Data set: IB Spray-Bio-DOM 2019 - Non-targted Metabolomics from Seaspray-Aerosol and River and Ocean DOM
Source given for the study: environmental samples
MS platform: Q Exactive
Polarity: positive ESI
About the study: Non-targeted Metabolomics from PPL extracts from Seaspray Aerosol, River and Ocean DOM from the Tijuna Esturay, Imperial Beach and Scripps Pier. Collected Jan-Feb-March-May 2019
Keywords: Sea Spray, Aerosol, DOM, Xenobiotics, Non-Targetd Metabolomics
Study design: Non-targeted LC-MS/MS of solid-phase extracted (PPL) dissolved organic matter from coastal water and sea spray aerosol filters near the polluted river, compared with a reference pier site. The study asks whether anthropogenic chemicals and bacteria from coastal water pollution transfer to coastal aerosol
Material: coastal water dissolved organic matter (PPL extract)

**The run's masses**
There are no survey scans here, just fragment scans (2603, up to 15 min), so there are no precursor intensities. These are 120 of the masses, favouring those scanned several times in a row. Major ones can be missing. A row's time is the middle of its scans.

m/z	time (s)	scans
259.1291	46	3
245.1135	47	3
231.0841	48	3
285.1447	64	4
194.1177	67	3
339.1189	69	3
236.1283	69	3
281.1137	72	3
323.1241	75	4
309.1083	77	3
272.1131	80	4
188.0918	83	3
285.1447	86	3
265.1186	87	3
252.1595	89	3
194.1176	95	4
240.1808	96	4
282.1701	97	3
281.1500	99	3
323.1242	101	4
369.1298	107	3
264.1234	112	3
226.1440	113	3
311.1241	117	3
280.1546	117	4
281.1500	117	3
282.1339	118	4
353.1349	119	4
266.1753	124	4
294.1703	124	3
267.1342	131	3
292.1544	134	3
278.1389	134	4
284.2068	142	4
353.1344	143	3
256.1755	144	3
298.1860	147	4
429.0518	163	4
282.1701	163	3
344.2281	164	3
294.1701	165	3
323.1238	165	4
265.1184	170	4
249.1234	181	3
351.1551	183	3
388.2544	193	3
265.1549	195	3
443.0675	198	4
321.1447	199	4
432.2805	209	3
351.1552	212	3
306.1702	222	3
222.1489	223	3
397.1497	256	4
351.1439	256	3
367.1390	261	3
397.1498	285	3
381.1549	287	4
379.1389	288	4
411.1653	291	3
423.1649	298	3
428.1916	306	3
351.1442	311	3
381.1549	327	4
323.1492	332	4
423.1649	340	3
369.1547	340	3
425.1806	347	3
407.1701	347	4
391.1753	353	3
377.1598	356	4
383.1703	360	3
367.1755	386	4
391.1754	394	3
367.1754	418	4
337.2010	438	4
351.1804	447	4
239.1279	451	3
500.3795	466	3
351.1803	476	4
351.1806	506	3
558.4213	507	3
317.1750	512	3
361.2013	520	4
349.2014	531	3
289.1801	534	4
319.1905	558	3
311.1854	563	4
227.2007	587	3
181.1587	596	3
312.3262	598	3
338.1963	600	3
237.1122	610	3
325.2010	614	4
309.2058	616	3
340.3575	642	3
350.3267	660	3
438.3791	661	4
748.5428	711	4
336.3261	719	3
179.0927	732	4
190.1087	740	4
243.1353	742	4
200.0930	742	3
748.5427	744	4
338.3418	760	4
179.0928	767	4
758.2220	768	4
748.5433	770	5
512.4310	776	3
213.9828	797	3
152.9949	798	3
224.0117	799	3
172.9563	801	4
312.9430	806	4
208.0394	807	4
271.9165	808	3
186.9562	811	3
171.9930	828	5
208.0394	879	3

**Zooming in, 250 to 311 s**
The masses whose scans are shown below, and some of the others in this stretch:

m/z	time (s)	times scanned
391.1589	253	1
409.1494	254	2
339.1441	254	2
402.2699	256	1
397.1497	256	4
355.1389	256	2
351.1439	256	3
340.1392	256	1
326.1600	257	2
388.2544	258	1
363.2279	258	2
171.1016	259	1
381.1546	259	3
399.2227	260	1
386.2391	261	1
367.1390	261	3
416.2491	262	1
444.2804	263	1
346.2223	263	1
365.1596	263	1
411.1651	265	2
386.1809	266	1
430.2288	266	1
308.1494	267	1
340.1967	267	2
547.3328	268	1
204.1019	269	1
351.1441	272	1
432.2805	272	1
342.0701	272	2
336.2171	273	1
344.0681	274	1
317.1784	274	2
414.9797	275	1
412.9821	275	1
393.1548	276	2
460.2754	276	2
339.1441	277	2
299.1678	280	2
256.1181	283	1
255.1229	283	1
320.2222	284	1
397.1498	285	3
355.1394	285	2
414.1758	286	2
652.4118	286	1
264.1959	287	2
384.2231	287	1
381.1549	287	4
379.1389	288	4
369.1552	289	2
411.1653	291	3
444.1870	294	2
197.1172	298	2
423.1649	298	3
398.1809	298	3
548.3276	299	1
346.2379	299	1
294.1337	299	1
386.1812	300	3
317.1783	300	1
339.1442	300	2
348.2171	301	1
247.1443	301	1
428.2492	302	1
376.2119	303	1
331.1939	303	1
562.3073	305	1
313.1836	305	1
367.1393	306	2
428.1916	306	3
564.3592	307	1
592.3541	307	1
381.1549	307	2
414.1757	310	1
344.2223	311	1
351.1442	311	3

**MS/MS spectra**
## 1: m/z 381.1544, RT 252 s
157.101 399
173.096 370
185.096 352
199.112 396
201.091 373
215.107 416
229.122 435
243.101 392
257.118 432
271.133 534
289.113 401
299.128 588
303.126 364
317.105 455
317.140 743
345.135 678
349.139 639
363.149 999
Ion C19H25O8+, likely [M+H]+ of C19H24O8; structure open. Estimated probability 0.92.
Peak assignments:
157.101: C12H13+
173.096: C12H13O+
185.096: C13H13O+
199.112: C14H15O+
201.091: C13H13O2+
215.107: C14H15O2+
229.122: C15H17O2+
243.101: C15H15O3+
257.118: C16H17O3+
271.133: C17H19O3+
299.128: C18H19O4+

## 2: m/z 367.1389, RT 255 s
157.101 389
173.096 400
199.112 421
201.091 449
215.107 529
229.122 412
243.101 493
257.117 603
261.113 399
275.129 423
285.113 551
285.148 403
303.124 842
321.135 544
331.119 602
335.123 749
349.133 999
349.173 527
Ion C18H23O8+, likely [M+H]+ of C18H22O8; structure open. Estimated probability 0.97.
Peak assignments:
157.101: C12H13+
173.096: C12H13O+
199.112: C14H15O+
201.091: C13H13O2+
215.107: C14H15O2+
229.122: C15H17O2+
243.101: C15H15O3+
257.117: C16H17O3+
261.113: C15H17O4+
275.129: C16H19O4+ (loss of C2H4O4)
285.113: C17H17O4+

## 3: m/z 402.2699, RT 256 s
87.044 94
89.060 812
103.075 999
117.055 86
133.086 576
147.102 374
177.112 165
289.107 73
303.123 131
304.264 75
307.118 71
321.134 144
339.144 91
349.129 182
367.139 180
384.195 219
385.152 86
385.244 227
Tentatively COCCOCCOCCOCCOCCOCCOCCOCCO or a related isomer (C17H36O9, [M+NH4]+). Estimated probability 0.52.
Peak assignments:
87.044: C4H7O2+
89.060: C4H9O2+
103.075: C5H11O2+
117.055: C5H9O3+
133.086: C6H13O3+
147.102: C7H15O3+
177.112: C8H17O4+
385.244: C17H37O9+ (loss of NH3)
Structure candidates for C17H36O9 [M+NH4]+, most likely first:
35% COCCOCCOCCOCCOCCOCCOCCOCCO
65% other

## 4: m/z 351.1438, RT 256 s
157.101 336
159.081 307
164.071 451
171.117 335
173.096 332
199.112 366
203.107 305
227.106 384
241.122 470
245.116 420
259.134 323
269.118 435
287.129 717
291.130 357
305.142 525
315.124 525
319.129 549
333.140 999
Neutral losses: CH2O2 + H2O to 287.129. Low-mass fragments fit 171.117 C13H15+, 157.101 C12H13+. No formula scored well. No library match.

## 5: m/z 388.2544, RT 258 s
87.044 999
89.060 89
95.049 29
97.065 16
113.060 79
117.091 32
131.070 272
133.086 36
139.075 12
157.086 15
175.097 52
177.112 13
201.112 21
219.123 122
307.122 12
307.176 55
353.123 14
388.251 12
Tentatively Octaethylene glycol, OCCOCCOCCOCCOCCOCCOCCOCCO (C16H34O9, [M+NH4]+). Estimated probability 0.66. Likely class: Organooxygen compounds.
Peak assignments:
87.044: C4H7O2+
89.060: C4H9O2+
113.060: C6H9O2+
131.070: C6H11O3+
175.097: C8H15O4+
307.176: C14H27O7+
388.251: C16H38NO9+ (precursor)
Structure candidates for C16H34O9 [M+NH4]+, most likely first:
66% Octaethylene glycol, OCCOCCOCCOCCOCCOCCOCCOCCO
34% other

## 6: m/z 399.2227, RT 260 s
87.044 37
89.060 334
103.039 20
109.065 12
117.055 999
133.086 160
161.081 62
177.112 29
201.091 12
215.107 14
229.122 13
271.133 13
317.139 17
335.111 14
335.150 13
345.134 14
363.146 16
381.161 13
Tentatively COC(=O)COCCOCCOCCOCCOCCOCCOCCO (C17H34O10, [M+H]+). Estimated probability 0.59.
Peak assignments:
89.060: C4H9O2+
117.055: C5H9O3+
133.086: C6H13O3+
161.081: C7H13O4+
Structure candidates for C17H34O10 [M+H]+, most likely first:
59% COC(=O)COCCOCCOCCOCCOCCOCCOCCO
5% O=C(O)CCOCCOCCOCCOCCOCCOCCOCCO
36% other

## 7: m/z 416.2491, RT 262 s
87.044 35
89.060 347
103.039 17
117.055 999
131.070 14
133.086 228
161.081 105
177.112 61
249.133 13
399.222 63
Elutes with scan 6, and together they fit one molecule, C17H34O10, as [M+H]+ there and [M+NH4]+ here. Tentatively COC(=O)COCCOCCOCCOCCOCCOCCOCCO or a related isomer (C17H34O10, [M+NH4]+). Estimated probability 0.52. Likely class: Carboxylic acids and derivatives.
Peak assignments:
89.060: C4H9O2+
117.055: C5H9O3+
133.086: C6H13O3+
161.081: C7H13O4+
177.112: C8H17O4+
399.222: C17H35O10+ (loss of NH3)
Structure candidates for C17H34O10 [M+NH4]+, most likely first:
38% COC(=O)COCCOCCOCCOCCOCCOCCOCCO
62% other

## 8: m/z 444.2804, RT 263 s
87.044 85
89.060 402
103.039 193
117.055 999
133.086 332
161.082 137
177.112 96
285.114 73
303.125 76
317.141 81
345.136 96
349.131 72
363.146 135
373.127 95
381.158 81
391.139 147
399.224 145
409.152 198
Tentatively CCOCCOCCOCCOCCOCCOCCOCCOCC(=O)OC or a related isomer (C19H38O10, [M+NH4]+). Estimated probability 0.50.
Peak assignments:
87.044: C4H7O2+
89.060: C4H9O2+
103.039: C4H7O3+
117.055: C5H9O3+
133.086: C6H13O3+
161.082: C7H13O4+
177.112: C8H17O4+
Structure candidates for C19H38O10 [M+NH4]+, most likely first:
16% CCOCCOCCOCCOCCOCCOCCOCCOCC(=O)OC
84% other

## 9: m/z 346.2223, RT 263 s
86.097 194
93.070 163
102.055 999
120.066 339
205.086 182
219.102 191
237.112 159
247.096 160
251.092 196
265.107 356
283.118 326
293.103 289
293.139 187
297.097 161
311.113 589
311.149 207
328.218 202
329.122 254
Ion C17H32NO6+, likely [M+H]+ of C17H31NO6; structure open.

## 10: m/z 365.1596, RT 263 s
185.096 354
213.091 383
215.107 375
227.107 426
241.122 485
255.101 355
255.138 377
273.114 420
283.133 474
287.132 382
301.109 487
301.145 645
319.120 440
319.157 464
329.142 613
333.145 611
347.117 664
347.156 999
Ion C19H25O7+, likely [M+H]+ of C19H24O7; structure open. Estimated probability 0.95.
Peak assignments:
185.096: C13H13O+
213.091: C14H13O2+
215.107: C14H15O2+
227.107: C15H15O2+
241.122: C16H17O2+
255.101: C16H15O3+
255.138: C17H19O2+
283.133: C18H19O3+

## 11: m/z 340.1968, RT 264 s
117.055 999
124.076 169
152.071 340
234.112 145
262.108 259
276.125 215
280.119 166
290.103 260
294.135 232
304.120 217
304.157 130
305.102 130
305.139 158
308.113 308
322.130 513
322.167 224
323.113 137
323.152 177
The ion is C14H30NO8+. A better scan would help confirm this. Some main peaks are unassigned, so the spectrum may be mixed.

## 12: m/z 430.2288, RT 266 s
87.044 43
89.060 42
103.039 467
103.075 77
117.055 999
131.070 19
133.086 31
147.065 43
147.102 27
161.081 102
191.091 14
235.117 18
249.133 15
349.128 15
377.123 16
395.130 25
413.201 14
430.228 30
Likely COC(=O)COCCOCCOCCOCCOCCOCCOCC(=O)O (C17H32O11, [M+NH4]+). Estimated probability 0.74.
Peak assignments:
87.044: C4H7O2+
89.060: C4H9O2+
103.039: C4H7O3+
103.075: C5H11O2+
117.055: C5H9O3+ from *CCOCC(=O)OC
147.065: C6H11O4+
161.081: C7H13O4+ from *CCOCCOCC(=O)OC
430.228: C17H36NO11+ (precursor)
Structure candidates for C17H32O11 [M+NH4]+, most likely first:
74% COC(=O)COCCOCCOCCOCCOCCOCCOCC(=O)O
26% other

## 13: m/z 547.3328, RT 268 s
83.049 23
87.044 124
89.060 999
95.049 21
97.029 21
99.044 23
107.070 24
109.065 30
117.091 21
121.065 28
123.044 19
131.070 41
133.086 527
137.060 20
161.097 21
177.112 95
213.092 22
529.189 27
Likely dodecaethylene glycol, OCCOCCOCCOCCOCCOCCOCCOCCOCCOCCOCCOCCO (C24H50O13, [M+H]+). Estimated probability 0.81.
Peak assignments:
87.044: C4H7O2+
89.060: C4H9O2+ from *CCOCCO
131.070: C6H11O3+
133.086: C6H13O3+ from *CCOCCOCCO
177.112: C8H17O4+ from *CCOCCOCCOCCO
Structure candidates for C24H50O13 [M+H]+, most likely first:
81% dodecaethylene glycol, OCCOCCOCCOCCOCCOCCOCCOCCOCCOCCOCCOCCO
19% other

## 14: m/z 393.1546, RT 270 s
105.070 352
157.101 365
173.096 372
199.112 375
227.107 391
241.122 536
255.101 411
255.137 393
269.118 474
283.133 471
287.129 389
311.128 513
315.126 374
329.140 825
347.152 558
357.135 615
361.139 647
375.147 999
Ion C20H25O8+, likely [M+H]+ of C20H24O8; structure open. Estimated probability 0.86.
Peak assignments:
105.070: C8H9+
157.101: C12H13+
173.096: C12H13O+
199.112: C14H15O+
227.107: C15H15O2+
241.122: C16H17O2+
255.101: C16H15O3+
255.137: C17H19O2+
269.118: C17H17O3+
283.133: C18H19O3+
311.128: C19H19O4+

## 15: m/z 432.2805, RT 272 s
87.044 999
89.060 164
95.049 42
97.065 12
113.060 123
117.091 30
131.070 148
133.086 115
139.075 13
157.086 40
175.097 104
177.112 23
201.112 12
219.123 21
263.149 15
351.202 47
Likely Nonaethylene glycol, OCCOCCOCCOCCOCCOCCOCCOCCOCCO (C18H38O10, [M+NH4]+). Estimated probability 0.79.
Peak assignments:
87.044: C4H7O2+
89.060: C4H9O2+ from *CCOCCO
95.049: C6H7O+
113.060: C6H9O2+
131.070: C6H11O3+
133.086: C6H13O3+ from *CCOCCOCCO
175.097: C8H15O4+
351.202: C16H31O8+
Structure candidates for C18H38O10 [M+NH4]+, most likely first:
79% Nonaethylene glycol, OCCOCCOCCOCCOCCOCCOCCOCCOCCO
21% other

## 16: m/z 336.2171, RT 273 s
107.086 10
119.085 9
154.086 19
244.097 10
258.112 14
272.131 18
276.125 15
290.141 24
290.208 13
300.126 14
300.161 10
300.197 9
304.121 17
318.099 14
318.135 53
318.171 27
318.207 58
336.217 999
Best ion formula, uncertain: C19H30NO4+. A better scan would help confirm this.

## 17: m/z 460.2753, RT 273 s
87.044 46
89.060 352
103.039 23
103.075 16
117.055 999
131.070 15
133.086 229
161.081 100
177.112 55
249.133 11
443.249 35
Likely COC(=O)COCCOCCOCCOCCOCCOCCOCCOCCO (C19H38O11, [M+NH4]+). Estimated probability 0.74. Likely class: Carboxylic acids and derivatives.
Peak assignments:
87.044: C4H7O2+
89.060: C4H9O2+ from *CCOCCO
117.055: C5H9O3+
133.086: C6H13O3+ from *CCOCCOCCO
161.081: C7H13O4+
177.112: C8H17O4+ from *CCOCCOCCOCCO
Structure candidates for C19H38O11 [M+NH4]+, most likely first:
74% COC(=O)COCCOCCOCCOCCOCCOCCOCCOCCO
5% O=C(O)CCOCCOCCOCCOCCOCCOCCOCCOCCO
21% other

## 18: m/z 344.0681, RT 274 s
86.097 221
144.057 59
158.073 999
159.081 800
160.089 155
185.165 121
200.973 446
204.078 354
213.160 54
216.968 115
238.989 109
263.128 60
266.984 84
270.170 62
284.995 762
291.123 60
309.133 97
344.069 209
Probably not a sample metabolite as such: calcium adduct ion, CaC9H22NO8S+. Estimated probability 0.66.

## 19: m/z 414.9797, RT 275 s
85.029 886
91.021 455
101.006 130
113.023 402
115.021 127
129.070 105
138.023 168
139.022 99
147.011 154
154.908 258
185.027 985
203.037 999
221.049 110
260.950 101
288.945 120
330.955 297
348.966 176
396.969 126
Neutral losses: H2O to 396.969. Low-mass fragments fit 129.070 C10H9+, 113.023 C5H5O3+, 85.029 C4H5O2+. No formula scored well. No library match.

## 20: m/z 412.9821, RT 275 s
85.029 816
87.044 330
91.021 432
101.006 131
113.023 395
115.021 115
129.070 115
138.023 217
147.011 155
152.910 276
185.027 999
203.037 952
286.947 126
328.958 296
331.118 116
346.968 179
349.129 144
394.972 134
Reads as metal adduct ion. Estimated probability 0.55.

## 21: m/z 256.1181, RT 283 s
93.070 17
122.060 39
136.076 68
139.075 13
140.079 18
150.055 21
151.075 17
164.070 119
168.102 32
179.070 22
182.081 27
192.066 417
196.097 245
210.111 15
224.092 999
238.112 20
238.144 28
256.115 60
Ion C12H18NO5+, likely [M+H]+ of C12H17NO5; structure open. Estimated probability 0.94.
Peak assignments:
136.076: C8H10NO+
164.070: C9H10NO2+ (loss of C3H8O3)
192.066: C10H10NO3+
196.097: C10H14NO3+ (loss of C2H4O2)
224.092: C11H14NO4+ (loss of CH4O)
256.115: C12H18NO5+ (precursor)
Structure candidates for C12H17NO5 [M+H]+, most likely first:
8% COC(=O)CCC1(C)C=C(CC(=O)OC)NC1=O
6% COC(=O)C=C1CNC(=O)C1(C)CCC(=O)OC
4% COC(=O)CCC1C(=O)NC2(C)OC(=O)CC12C
82% other

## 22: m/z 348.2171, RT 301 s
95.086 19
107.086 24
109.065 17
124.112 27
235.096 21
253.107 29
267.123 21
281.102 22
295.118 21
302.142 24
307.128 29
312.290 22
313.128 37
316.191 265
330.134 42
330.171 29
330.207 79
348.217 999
The ion is C20H30NO4+. Estimated probability 0.98.
Peak assignments:
95.086: C7H11+
107.086: C8H11+
109.065: C7H9O+
124.112: C8H14N+
235.096: C13H15O4+
316.191: C19H26NO3+ (loss of CH4O)
330.207: C20H28NO3+ (loss of H2O)
348.217: C20H30NO4+ (precursor)

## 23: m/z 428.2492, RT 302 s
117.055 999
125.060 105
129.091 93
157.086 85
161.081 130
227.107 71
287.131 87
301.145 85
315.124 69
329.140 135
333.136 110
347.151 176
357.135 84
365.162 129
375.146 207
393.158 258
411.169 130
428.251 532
Ion C18H38NO10+, likely [M+NH4]+ of C18H34O10; structure open. Estimated probability 0.84.
Peak assignments:
117.055: C5H9O3+
125.060: C7H9O2+
129.091: C7H13O2+
157.086: C8H13O3+
161.081: C7H13O4+
227.107: C15H15O2+
428.251: C18H38NO10+ (precursor)

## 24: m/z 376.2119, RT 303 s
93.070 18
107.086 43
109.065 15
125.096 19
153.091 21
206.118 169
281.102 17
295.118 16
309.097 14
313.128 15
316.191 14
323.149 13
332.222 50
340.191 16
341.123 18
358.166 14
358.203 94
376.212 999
Ion C21H30NO5+, likely [M+H]+ of C21H29NO5; structure open. Estimated probability 0.76.
Peak assignments:
93.070: C7H9+
107.086: C8H11+
109.065: C7H9O+
125.096: C8H13O+
153.091: C9H13O2+
206.118: C12H16NO2+
316.191: C19H26NO3+ (loss of C2H4O2)
332.222: C20H30NO3+ (loss of CO2)
340.191: C21H26NO3+ (loss of 2 H2O)
376.212: C21H30NO5+ (precursor)

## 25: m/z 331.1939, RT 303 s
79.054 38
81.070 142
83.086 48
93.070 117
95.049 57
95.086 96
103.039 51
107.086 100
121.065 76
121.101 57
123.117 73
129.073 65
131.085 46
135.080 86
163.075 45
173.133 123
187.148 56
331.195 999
Tentative formulas, best first: C17H31O4S+, score 0.65. The first would be C17H30O4S as [M+H]+. Assuming C17H31O4S+: assigned product ions: 187.148 C14H19+, 173.133 C13H17+, 163.075 C10H11O2+, 135.080 C9H11O+, 131.085 C10H11+, 129.073 C7H13S+, 123.117 C9H15+, 121.101 C9H13+, 121.065 C8H9O+, 107.086 C8H11+, 103.039 C4H7O3+, 95.086 C7H11+, 95.049 C6H7O+, 93.070 C7H9+, 83.086 C6H11+, 81.070 C6H9+, 79.054 C6H7+. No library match.

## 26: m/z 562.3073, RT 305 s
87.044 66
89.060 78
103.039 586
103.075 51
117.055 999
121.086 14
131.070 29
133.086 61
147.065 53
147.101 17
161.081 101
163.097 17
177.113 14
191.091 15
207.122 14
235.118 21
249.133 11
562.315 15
Tentatively COC(=O)COCCOCCOCCOCCOCCOCCOCCOCCOCCOCC(=O)O (C23H44O14, [M+NH4]+). Estimated probability 0.63. Likely class: Carboxylic acids and derivatives.
Peak assignments:
87.044: C4H7O2+
89.060: C4H9O2+
103.039: C4H7O3+
103.075: C5H11O2+
117.055: C5H9O3+
133.086: C6H13O3+
147.065: C6H11O4+
161.081: C7H13O4+
Structure candidates for C23H44O14 [M+NH4]+, most likely first:
63% COC(=O)COCCOCCOCCOCCOCCOCCOCCOCCOCCOCC(=O)O
37% other

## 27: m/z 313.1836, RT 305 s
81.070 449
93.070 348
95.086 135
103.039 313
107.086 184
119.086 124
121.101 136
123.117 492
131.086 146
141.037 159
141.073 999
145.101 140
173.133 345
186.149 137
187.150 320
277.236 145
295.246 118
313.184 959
Low-mass fragments fit 123.117 C9H15+, 121.101 C9H13+, 119.086 C9H11+, 107.086 C8H11+, 103.039 C4H7O3+, 95.086 C7H11+, 93.070 C7H9+, 81.070 C6H9+. Tentative formulas, best first: C17H29O3S+, score 0.28. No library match.

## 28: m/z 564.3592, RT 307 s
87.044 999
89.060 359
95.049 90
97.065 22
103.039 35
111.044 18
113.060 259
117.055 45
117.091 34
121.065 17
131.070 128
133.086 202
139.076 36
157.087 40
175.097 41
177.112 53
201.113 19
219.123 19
Likely dodecaethylene glycol, OCCOCCOCCOCCOCCOCCOCCOCCOCCOCCOCCOCCO (C24H50O13, [M+NH4]+). Estimated probability 0.86. Likely class: Organooxygen compounds.
Peak assignments:
87.044: C4H7O2+
89.060: C4H9O2+ from *CCOCCO
95.049: C6H7O+
113.060: C6H9O2+
117.055: C5H9O3+
131.070: C6H11O3+
133.086: C6H13O3+ from *CCOCCOCCO
175.097: C8H15O4+
177.112: C8H17O4+ from *CCOCCOCCOCCO
Structure candidates for C24H50O13 [M+NH4]+, most likely first:
86% dodecaethylene glycol, OCCOCCOCCOCCOCCOCCOCCOCCOCCOCCOCCOCCO
14% other

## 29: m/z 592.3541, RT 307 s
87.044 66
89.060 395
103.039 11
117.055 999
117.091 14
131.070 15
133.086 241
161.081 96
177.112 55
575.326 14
Likely COC(=O)COCCOCCOCCOCCOCCOCCOCCOCCOCCOCCOCCO (C25H50O14, [M+NH4]+). Estimated probability 0.74.
Peak assignments:
87.044: C4H7O2+
89.060: C4H9O2+ from *CCOCCO
117.055: C5H9O3+
133.086: C6H13O3+ from *CCOCCOCCO
161.081: C7H13O4+
177.112: C8H17O4+ from *CCOCCOCCOCCO
Structure candidates for C25H50O14 [M+NH4]+, most likely first:
74% COC(=O)COCCOCCOCCOCCOCCOCCOCCOCCOCCOCCOCCO
26% other

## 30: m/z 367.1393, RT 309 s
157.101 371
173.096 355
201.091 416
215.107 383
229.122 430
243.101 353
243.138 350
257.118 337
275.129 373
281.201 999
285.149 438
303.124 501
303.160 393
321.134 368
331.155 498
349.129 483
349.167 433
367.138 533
Ion C18H23O8+, likely [M+H]+ of C18H22O8; structure open. Estimated probability 0.86.
Peak assignments:
157.101: C12H13+
173.096: C12H13O+
201.091: C13H13O2+
215.107: C14H15O2+
229.122: C15H17O2+
243.101: C15H15O3+
243.138: C16H19O2+
257.118: C16H17O3+
275.129: C16H19O4+ (loss of C2H4O4)
303.124: C17H19O5+ (loss of CH2O2 + H2O)
321.134: C17H21O6+ (loss of CH2O2)
349.129: C18H21O7+ (loss of H2O)
367.138: C18H23O8+ (precursor)

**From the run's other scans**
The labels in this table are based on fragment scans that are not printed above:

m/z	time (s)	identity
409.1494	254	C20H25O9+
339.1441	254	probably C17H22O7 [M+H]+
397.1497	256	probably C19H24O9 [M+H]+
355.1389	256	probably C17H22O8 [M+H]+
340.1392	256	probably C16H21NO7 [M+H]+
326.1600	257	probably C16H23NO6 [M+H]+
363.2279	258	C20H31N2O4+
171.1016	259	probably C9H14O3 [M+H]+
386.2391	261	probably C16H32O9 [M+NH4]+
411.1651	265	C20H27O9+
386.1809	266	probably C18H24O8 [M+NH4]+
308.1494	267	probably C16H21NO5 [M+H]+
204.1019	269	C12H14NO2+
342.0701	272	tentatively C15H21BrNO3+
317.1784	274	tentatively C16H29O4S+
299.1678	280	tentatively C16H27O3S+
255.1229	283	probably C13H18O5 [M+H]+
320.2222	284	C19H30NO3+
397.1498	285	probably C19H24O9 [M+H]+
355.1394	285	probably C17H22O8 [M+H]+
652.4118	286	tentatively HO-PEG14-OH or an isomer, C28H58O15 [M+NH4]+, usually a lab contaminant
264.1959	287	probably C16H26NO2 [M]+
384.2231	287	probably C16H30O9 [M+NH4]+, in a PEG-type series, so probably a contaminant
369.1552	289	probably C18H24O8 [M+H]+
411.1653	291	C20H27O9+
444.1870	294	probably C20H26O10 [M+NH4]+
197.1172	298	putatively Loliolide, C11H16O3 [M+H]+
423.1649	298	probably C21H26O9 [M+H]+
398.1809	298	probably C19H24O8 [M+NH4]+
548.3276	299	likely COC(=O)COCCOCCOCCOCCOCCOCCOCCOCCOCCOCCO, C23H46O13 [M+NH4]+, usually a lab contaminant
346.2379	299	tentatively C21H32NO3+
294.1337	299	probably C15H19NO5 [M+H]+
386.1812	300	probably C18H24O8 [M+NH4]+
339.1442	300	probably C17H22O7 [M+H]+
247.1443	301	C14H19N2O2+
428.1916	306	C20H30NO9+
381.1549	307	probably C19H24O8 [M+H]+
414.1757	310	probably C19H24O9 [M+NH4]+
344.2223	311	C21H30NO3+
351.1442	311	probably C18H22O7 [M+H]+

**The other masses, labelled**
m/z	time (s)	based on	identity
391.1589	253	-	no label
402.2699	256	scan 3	tentatively COCCOCCOCCOCCOCCOCCOCCOCCO or an isomer, C17H36O9 [M+NH4]+, usually a lab contaminant
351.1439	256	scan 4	no label
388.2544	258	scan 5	tentatively Octaethylene glycol, C16H34O9 [M+NH4]+, usually a lab contaminant
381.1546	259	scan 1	probably C19H24O8 [M+H]+
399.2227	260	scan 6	tentatively COC(=O)COCCOCCOCCOCCOCCOCCOCCO, C17H34O10 [M+H]+, usually a lab contaminant
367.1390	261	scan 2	probably C18H22O8 [M+H]+
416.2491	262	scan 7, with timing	probably [M+NH4]+ of the molecule that gives 399.2227 (tentatively COC(=O)COCCOCCOCCOCCOCCOCCOCCO), usually a lab contaminant
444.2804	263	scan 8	tentatively CCOCCOCCOCCOCCOCCOCCOCCOCC(=O)OC or an isomer, C19H38O10 [M+NH4]+, usually a lab contaminant
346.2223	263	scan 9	probably C17H31NO6 [M+H]+
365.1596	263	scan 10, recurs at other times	probably C19H24O7 [M+H]+ (perhaps background, or a peak's tail)
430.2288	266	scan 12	likely COC(=O)COCCOCCOCCOCCOCCOCCOCC(=O)O, C17H32O11 [M+NH4]+, usually a lab contaminant
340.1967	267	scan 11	probably C14H30NO8+ (the spectrum may be mixed), in a PEG-type series, so probably a contaminant
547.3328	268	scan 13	likely dodecaethylene glycol, C24H50O13 [M+H]+, usually a lab contaminant
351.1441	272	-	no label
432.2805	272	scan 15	likely Nonaethylene glycol, C18H38O10 [M+NH4]+, usually a lab contaminant
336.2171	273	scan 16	tentatively C19H30NO4+
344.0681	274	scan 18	probably a calcium adduct ion
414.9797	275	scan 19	no label
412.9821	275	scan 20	probably a metal adduct ion
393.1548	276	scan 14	probably C20H24O8 [M+H]+
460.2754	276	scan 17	likely COC(=O)COCCOCCOCCOCCOCCOCCOCCOCCO, C19H38O11 [M+NH4]+, usually a lab contaminant
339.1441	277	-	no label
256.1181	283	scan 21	probably C12H17NO5 [M+H]+
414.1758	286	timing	probably [M+NH4]+ of the molecule that gives 397.1498 (C19H24O9)
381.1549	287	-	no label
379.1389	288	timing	probably [M+H-H2O]+ of the molecule that gives 397.1498 (C19H24O9)
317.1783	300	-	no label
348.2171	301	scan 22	C20H30NO4+
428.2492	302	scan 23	probably C18H34O10 [M+NH4]+, in a PEG-type series, so probably a contaminant
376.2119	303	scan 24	probably C21H29NO5 [M+H]+
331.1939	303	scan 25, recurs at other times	no label (perhaps background, or a peak's tail)
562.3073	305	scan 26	tentatively COC(=O)COCCOCCOCCOCCOCCOCCOCCOCCOCCOCC(=O)O, C23H44O14 [M+NH4]+, usually a lab contaminant
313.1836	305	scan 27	no label
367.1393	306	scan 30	probably C18H22O8 [M+H]+
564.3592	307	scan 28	likely dodecaethylene glycol, C24H50O13 [M+NH4]+, usually a lab contaminant
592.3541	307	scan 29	likely COC(=O)COCCOCCOCCOCCOCCOCCOCCOCCOCCOCCOCCO, C25H50O14 [M+NH4]+, usually a lab contaminant

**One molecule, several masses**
- At 260 s, 2 masses probably come from one molecule, tentatively COC(=O)COCCOCCOCCOCCOCCOCCOCCO (C17H34O10), usually a lab contaminant: 399.2227 [M+H]+ and 416.2491 [M+NH4]+.
- At 285 s, 3 masses probably come from one molecule, C19H24O9: 397.1498 [M+H]+, 414.1758 [M+NH4]+ and 379.1389 [M+H-H2O]+.